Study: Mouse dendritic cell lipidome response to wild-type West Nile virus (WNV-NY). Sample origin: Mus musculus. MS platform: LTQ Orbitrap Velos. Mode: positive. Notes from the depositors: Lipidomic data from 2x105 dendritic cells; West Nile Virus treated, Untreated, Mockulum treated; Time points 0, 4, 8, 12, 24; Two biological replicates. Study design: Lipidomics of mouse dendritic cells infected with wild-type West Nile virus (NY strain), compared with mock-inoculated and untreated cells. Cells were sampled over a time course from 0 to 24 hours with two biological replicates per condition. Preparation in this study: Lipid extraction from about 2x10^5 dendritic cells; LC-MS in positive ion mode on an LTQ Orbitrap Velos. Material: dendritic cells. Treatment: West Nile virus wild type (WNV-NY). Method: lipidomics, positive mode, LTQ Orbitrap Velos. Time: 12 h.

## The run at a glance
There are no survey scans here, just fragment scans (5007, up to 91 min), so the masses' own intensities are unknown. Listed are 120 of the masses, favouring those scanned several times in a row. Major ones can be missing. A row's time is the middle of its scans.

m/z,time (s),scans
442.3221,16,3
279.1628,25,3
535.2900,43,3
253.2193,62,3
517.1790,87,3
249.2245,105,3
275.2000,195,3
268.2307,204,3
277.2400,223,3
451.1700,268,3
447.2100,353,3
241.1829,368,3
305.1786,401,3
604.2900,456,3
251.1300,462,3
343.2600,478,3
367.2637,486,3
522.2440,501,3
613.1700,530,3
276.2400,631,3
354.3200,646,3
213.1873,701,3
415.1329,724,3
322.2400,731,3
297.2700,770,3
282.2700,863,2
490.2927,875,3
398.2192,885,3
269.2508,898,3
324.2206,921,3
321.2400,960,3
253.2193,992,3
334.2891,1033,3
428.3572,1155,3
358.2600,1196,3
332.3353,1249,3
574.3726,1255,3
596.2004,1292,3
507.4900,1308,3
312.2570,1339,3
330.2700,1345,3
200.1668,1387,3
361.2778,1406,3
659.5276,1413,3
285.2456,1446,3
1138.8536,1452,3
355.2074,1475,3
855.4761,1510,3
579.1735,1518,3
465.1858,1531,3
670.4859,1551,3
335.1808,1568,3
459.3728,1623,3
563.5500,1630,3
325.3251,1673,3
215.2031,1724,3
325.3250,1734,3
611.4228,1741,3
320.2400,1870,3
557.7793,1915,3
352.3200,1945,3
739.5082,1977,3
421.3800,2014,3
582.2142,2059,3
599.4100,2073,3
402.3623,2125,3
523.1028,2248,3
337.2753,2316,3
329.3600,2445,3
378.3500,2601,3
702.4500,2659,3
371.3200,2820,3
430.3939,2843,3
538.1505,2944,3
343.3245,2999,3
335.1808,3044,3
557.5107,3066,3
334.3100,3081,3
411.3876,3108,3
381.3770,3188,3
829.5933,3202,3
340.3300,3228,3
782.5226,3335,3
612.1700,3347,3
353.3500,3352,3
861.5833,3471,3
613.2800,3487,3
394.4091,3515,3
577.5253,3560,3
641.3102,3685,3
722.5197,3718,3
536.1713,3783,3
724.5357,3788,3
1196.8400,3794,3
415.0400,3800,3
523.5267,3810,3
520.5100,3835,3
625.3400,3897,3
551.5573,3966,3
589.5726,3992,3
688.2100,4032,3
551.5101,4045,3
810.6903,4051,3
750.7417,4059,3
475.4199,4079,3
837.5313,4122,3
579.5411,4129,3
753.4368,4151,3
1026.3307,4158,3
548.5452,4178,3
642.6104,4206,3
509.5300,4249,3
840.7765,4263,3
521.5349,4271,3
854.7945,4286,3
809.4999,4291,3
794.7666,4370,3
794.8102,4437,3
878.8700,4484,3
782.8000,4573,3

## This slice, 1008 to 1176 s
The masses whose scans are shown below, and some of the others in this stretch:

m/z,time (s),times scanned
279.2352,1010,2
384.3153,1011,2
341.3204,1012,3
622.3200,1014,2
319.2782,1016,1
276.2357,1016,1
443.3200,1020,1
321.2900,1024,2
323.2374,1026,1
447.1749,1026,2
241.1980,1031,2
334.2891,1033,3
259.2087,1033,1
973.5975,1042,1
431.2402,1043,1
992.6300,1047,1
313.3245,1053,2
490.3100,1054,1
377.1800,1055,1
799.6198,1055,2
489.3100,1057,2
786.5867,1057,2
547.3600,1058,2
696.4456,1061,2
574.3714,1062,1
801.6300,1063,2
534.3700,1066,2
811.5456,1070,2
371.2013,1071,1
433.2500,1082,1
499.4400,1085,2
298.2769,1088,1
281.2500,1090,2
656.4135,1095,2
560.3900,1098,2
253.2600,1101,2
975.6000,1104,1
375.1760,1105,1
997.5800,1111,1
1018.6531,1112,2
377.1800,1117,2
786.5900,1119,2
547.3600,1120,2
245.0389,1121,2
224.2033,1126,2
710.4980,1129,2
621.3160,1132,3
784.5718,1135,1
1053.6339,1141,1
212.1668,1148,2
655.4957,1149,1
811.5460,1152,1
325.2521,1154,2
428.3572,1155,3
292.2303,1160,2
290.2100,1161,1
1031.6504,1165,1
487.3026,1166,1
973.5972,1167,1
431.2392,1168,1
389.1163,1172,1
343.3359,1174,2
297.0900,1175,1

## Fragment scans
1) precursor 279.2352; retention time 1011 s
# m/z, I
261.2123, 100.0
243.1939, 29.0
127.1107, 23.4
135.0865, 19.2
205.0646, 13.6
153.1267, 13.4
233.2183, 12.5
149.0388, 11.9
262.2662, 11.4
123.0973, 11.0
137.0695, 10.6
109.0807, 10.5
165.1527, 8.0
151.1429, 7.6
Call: Ion formula C18H31O2+; adduct and structure open. A better scan would help confirm this. Some main peaks are unassigned, so the spectrum may be mixed.

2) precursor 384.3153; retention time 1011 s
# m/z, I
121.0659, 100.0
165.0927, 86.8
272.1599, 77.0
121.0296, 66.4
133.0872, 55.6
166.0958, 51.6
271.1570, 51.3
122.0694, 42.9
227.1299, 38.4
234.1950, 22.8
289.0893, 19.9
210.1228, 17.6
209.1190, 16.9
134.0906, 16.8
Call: Ion C22H42NO4+, likely [M+NH4]+ of C22H38O4; structure open.

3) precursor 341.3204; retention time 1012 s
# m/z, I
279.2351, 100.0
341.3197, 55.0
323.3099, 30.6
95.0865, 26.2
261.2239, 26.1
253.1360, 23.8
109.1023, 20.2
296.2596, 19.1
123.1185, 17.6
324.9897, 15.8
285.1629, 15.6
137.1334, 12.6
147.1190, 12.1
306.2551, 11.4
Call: Neutral losses: H2O to 323.3099. Ranked ion formulas (unconfirmed): C20H41N2O2+ 0.43. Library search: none.

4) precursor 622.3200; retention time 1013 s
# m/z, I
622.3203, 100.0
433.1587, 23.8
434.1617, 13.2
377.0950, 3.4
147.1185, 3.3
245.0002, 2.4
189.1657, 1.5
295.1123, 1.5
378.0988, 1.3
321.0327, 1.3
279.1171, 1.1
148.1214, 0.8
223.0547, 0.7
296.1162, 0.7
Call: Ranked ion formulas (unconfirmed): C39H44NO6+ 0.13. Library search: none.

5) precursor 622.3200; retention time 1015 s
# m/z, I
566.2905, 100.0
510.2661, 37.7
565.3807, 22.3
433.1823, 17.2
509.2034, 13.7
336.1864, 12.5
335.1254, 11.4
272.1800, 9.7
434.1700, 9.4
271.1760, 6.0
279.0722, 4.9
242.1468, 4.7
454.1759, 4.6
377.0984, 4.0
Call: Ranked ion formulas (unconfirmed): C31H48N3O8S+ 0.13. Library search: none.

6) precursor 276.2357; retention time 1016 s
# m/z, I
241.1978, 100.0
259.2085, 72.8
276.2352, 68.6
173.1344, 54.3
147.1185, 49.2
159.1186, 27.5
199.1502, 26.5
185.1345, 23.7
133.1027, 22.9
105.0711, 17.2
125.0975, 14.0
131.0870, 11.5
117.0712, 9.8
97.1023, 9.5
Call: Ion formula C18H30NO+; adduct and structure open.

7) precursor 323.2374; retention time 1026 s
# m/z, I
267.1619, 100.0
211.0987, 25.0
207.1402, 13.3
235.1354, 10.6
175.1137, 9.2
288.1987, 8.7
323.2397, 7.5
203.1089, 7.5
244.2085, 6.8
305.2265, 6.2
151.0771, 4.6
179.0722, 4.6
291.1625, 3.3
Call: Ranked ion formulas (unconfirmed): C18H31N2O3+ 0.37. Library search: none.

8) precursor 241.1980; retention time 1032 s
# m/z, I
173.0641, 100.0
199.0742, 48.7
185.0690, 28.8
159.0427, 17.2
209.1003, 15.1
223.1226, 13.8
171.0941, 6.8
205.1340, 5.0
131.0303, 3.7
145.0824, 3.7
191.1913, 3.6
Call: Ion formula C18H25+; adduct and structure open. A better scan would help confirm this. Some main peaks are unassigned, so the spectrum may be mixed.

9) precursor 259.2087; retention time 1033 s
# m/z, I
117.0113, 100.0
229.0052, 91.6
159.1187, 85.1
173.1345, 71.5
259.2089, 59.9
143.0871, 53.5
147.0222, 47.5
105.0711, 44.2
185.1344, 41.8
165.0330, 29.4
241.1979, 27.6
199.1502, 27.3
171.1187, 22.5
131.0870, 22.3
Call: Neutral losses: H2O to 241.1979. Best ion formula, uncertain: C18H27O+.

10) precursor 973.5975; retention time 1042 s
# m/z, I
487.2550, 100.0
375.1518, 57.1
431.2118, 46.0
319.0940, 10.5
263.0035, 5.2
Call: Ion C58H87O8P2+, likely [2M+H]+ of C29H43O4P; structure open. This ion alone may not settle the call.

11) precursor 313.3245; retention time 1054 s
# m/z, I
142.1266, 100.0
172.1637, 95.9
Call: Ion formula C19H41N2O+; adduct and structure open. A better scan would help confirm this. Some main peaks are unassigned, so the spectrum may be mixed.

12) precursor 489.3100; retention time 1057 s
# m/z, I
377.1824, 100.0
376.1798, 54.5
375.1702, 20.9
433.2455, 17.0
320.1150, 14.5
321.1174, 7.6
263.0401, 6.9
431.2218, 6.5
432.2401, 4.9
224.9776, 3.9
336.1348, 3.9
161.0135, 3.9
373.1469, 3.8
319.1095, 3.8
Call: Neutral losses: C4H8 to 433.2455. Ranked ion formulas (unconfirmed): C25H45O9+ 0.35. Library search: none.

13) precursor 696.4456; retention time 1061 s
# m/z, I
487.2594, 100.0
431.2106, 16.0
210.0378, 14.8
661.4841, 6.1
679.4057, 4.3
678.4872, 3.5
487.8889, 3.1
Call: Ranked ion formulas (unconfirmed): C34H67NO11P+ 0.08. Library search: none.

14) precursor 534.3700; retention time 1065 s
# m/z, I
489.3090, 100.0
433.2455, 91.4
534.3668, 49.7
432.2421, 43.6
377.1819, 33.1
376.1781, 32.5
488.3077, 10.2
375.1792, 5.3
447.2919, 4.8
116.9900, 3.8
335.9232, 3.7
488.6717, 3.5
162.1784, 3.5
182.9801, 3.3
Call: Ranked ion formulas (unconfirmed): C27H52NO9+ 0.09. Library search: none.

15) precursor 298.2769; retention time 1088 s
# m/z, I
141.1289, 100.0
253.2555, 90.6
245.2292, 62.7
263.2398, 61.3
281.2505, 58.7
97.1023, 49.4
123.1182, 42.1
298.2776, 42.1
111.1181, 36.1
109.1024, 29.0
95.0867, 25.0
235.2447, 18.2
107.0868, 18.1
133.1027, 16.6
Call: Ion formula C18H36NO2+; adduct and structure open.

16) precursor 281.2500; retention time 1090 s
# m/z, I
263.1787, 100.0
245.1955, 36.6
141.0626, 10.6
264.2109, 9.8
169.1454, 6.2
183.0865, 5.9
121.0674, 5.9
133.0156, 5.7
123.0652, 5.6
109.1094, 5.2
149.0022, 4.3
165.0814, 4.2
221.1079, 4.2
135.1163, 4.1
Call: Best ion formula, uncertain: C18H33O2+. A better scan would help confirm this. Some main peaks are unassigned, so the spectrum may be mixed.

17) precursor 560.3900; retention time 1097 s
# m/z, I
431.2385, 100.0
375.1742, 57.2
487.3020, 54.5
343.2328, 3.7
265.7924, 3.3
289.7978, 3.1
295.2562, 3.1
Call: Ranked ion formulas (unconfirmed): C33H55NO4P+ 0.13. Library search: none.

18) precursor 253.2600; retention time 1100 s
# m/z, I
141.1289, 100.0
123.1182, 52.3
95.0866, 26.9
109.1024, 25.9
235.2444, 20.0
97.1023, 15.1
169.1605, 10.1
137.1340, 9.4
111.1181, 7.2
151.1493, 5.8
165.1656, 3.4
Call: Formula: undetermined. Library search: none.

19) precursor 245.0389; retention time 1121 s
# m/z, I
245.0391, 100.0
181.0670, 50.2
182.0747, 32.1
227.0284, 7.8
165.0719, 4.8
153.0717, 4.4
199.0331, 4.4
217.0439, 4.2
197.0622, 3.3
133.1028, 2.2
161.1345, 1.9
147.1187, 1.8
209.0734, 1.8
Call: Neutral losses: H2O to 227.0284. Best ion formula, uncertain: C14H10ClO2+.

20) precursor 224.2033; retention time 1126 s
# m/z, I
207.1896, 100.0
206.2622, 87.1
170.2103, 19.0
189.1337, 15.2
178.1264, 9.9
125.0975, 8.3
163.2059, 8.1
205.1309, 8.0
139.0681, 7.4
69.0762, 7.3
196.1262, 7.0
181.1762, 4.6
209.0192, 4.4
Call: Best ion formula, uncertain: C14H26NO+. A better scan would help confirm this. Some main peaks are unassigned, so the spectrum may be mixed.

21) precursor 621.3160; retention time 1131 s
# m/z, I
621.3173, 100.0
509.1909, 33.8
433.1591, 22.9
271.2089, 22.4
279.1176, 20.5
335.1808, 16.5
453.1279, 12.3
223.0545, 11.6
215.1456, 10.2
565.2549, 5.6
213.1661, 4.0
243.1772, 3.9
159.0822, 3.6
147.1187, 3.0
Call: Ion C33H51O7P2+, likely [M+H]+ of C33H50O7P2; structure open. Likely class: Benzene and substituted derivatives.

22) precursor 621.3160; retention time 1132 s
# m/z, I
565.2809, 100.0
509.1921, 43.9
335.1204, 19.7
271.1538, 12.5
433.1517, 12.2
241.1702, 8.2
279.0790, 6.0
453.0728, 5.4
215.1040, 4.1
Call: Ion formula C33H51O7P2+; adduct and structure open. A better scan would help confirm this.

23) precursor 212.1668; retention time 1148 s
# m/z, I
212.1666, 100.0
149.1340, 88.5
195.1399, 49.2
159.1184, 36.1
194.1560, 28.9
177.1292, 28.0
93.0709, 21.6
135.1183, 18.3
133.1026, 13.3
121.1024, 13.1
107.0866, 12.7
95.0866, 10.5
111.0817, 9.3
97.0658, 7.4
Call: Ion formula C12H22NO2+; adduct and structure open.

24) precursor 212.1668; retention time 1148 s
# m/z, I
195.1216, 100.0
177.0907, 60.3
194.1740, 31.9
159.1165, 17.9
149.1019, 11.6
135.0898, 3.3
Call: Best ion formula, uncertain: C12H22NO2+. A better scan would help confirm this. Some main peaks are unassigned, so the spectrum may be mixed.

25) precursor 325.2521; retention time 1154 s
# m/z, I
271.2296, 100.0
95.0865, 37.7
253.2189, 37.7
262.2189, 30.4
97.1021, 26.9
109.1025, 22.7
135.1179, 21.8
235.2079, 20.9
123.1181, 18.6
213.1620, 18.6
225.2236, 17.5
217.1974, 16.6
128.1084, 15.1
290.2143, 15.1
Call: Neutral losses: H2O + NH3 to 290.2143. Best ion formula, uncertain: C18H33N2O3+.

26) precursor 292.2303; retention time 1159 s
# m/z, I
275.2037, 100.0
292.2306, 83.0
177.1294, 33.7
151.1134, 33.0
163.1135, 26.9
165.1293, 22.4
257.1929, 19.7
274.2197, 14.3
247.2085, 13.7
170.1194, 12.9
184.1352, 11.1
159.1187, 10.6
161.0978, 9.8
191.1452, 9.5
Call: Ion formula C18H30NO2+; adduct and structure open.

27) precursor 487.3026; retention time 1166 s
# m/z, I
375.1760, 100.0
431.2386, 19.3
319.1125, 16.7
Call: Ion C29H44O4P+, likely [M+H]+ of C29H43O4P; structure open. Likely class: Organic phosphoric acids and derivatives.
Ranked candidates for C29H43O4P [M+H]+:
- CC(C)(C)c1cc2c(c(C(C)(C)C)c1)OP(=O)(O)Oc1c(cc(C(C)(C)C)cc1C(C)(C)C)C2 (0.53)
- CC(C)(C)c1ccc2c(C(C)(C)C)c1Cc1c(C(C)(C)C)ccc(c1C(C)(C)C)OP(=O)(O)O2 (0.04)
- COP1(=O)Oc2c(cc(C(C)(C)C)cc2C(C)(C)C)-c2cc(C(C)(C)C)cc(C(C)(C)C)c2O1 (0.04)
- CC(C)(C)c1cc2c(c(C(C)(C)C)c1)Cc1c(cc(C(C)(C)C)cc1C(C)(C)C)OP(=O)(O)O2 (0.04)
- something else (0.35)

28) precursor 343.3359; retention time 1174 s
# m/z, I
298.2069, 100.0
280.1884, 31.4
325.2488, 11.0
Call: Best ion formula, uncertain: C20H43N2O2+. Some main peaks are unassigned, so the spectrum may be mixed.

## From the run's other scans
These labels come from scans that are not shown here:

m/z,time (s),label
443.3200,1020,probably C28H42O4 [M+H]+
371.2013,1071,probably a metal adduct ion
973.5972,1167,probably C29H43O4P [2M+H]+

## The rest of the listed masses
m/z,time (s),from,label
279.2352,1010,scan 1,probably C18H31O2+ (the spectrum may be mixed)
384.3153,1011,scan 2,probably C22H38O4 [M+NH4]+
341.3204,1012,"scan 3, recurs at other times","unknown (perhaps background, or a peak's tail)"
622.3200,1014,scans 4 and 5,unknown
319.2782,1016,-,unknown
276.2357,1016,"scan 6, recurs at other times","C18H30NO+ (perhaps background, or a peak's tail)"
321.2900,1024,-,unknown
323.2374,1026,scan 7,unknown
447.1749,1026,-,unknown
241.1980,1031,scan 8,probably C18H25+ (the spectrum may be mixed)
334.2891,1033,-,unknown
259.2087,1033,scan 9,tentatively C18H27O+
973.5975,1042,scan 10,probably C29H43O4P [2M+H]+
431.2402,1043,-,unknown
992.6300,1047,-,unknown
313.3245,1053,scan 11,probably C19H41N2O+ (the spectrum may be mixed)
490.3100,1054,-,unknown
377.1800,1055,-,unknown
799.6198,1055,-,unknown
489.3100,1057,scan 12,unknown
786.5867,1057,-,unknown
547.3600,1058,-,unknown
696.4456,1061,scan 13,unknown
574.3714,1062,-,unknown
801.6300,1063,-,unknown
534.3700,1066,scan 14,unknown
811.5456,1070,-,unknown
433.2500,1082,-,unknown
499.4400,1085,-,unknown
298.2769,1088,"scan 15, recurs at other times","C18H36NO2+ (perhaps background, or a peak's tail)"
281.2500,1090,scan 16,tentatively C18H33O2+ (the spectrum may be mixed)
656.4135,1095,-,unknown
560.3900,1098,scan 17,unknown
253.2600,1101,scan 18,unknown
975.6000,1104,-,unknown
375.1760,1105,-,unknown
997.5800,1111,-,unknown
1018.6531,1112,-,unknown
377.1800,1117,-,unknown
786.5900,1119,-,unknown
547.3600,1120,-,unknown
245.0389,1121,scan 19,tentatively C14H10ClO2+
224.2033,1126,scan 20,tentatively C14H26NO+ (the spectrum may be mixed)
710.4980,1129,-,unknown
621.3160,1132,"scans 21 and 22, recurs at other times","probably C33H50O7P2 [M+H]+ (perhaps background, or a peak's tail)"
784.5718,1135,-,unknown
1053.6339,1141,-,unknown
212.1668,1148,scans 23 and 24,C12H22NO2+
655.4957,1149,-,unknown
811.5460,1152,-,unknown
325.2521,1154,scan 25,tentatively C18H33N2O3+
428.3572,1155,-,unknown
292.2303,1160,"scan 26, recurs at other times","C18H30NO2+ (perhaps background, or a peak's tail)"
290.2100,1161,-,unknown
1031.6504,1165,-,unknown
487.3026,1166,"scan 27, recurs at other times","probably C29H43O4P [M+H]+ (perhaps background, or a peak's tail)"
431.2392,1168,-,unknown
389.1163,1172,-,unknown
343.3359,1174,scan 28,tentatively C20H43N2O2+ (the spectrum may be mixed)
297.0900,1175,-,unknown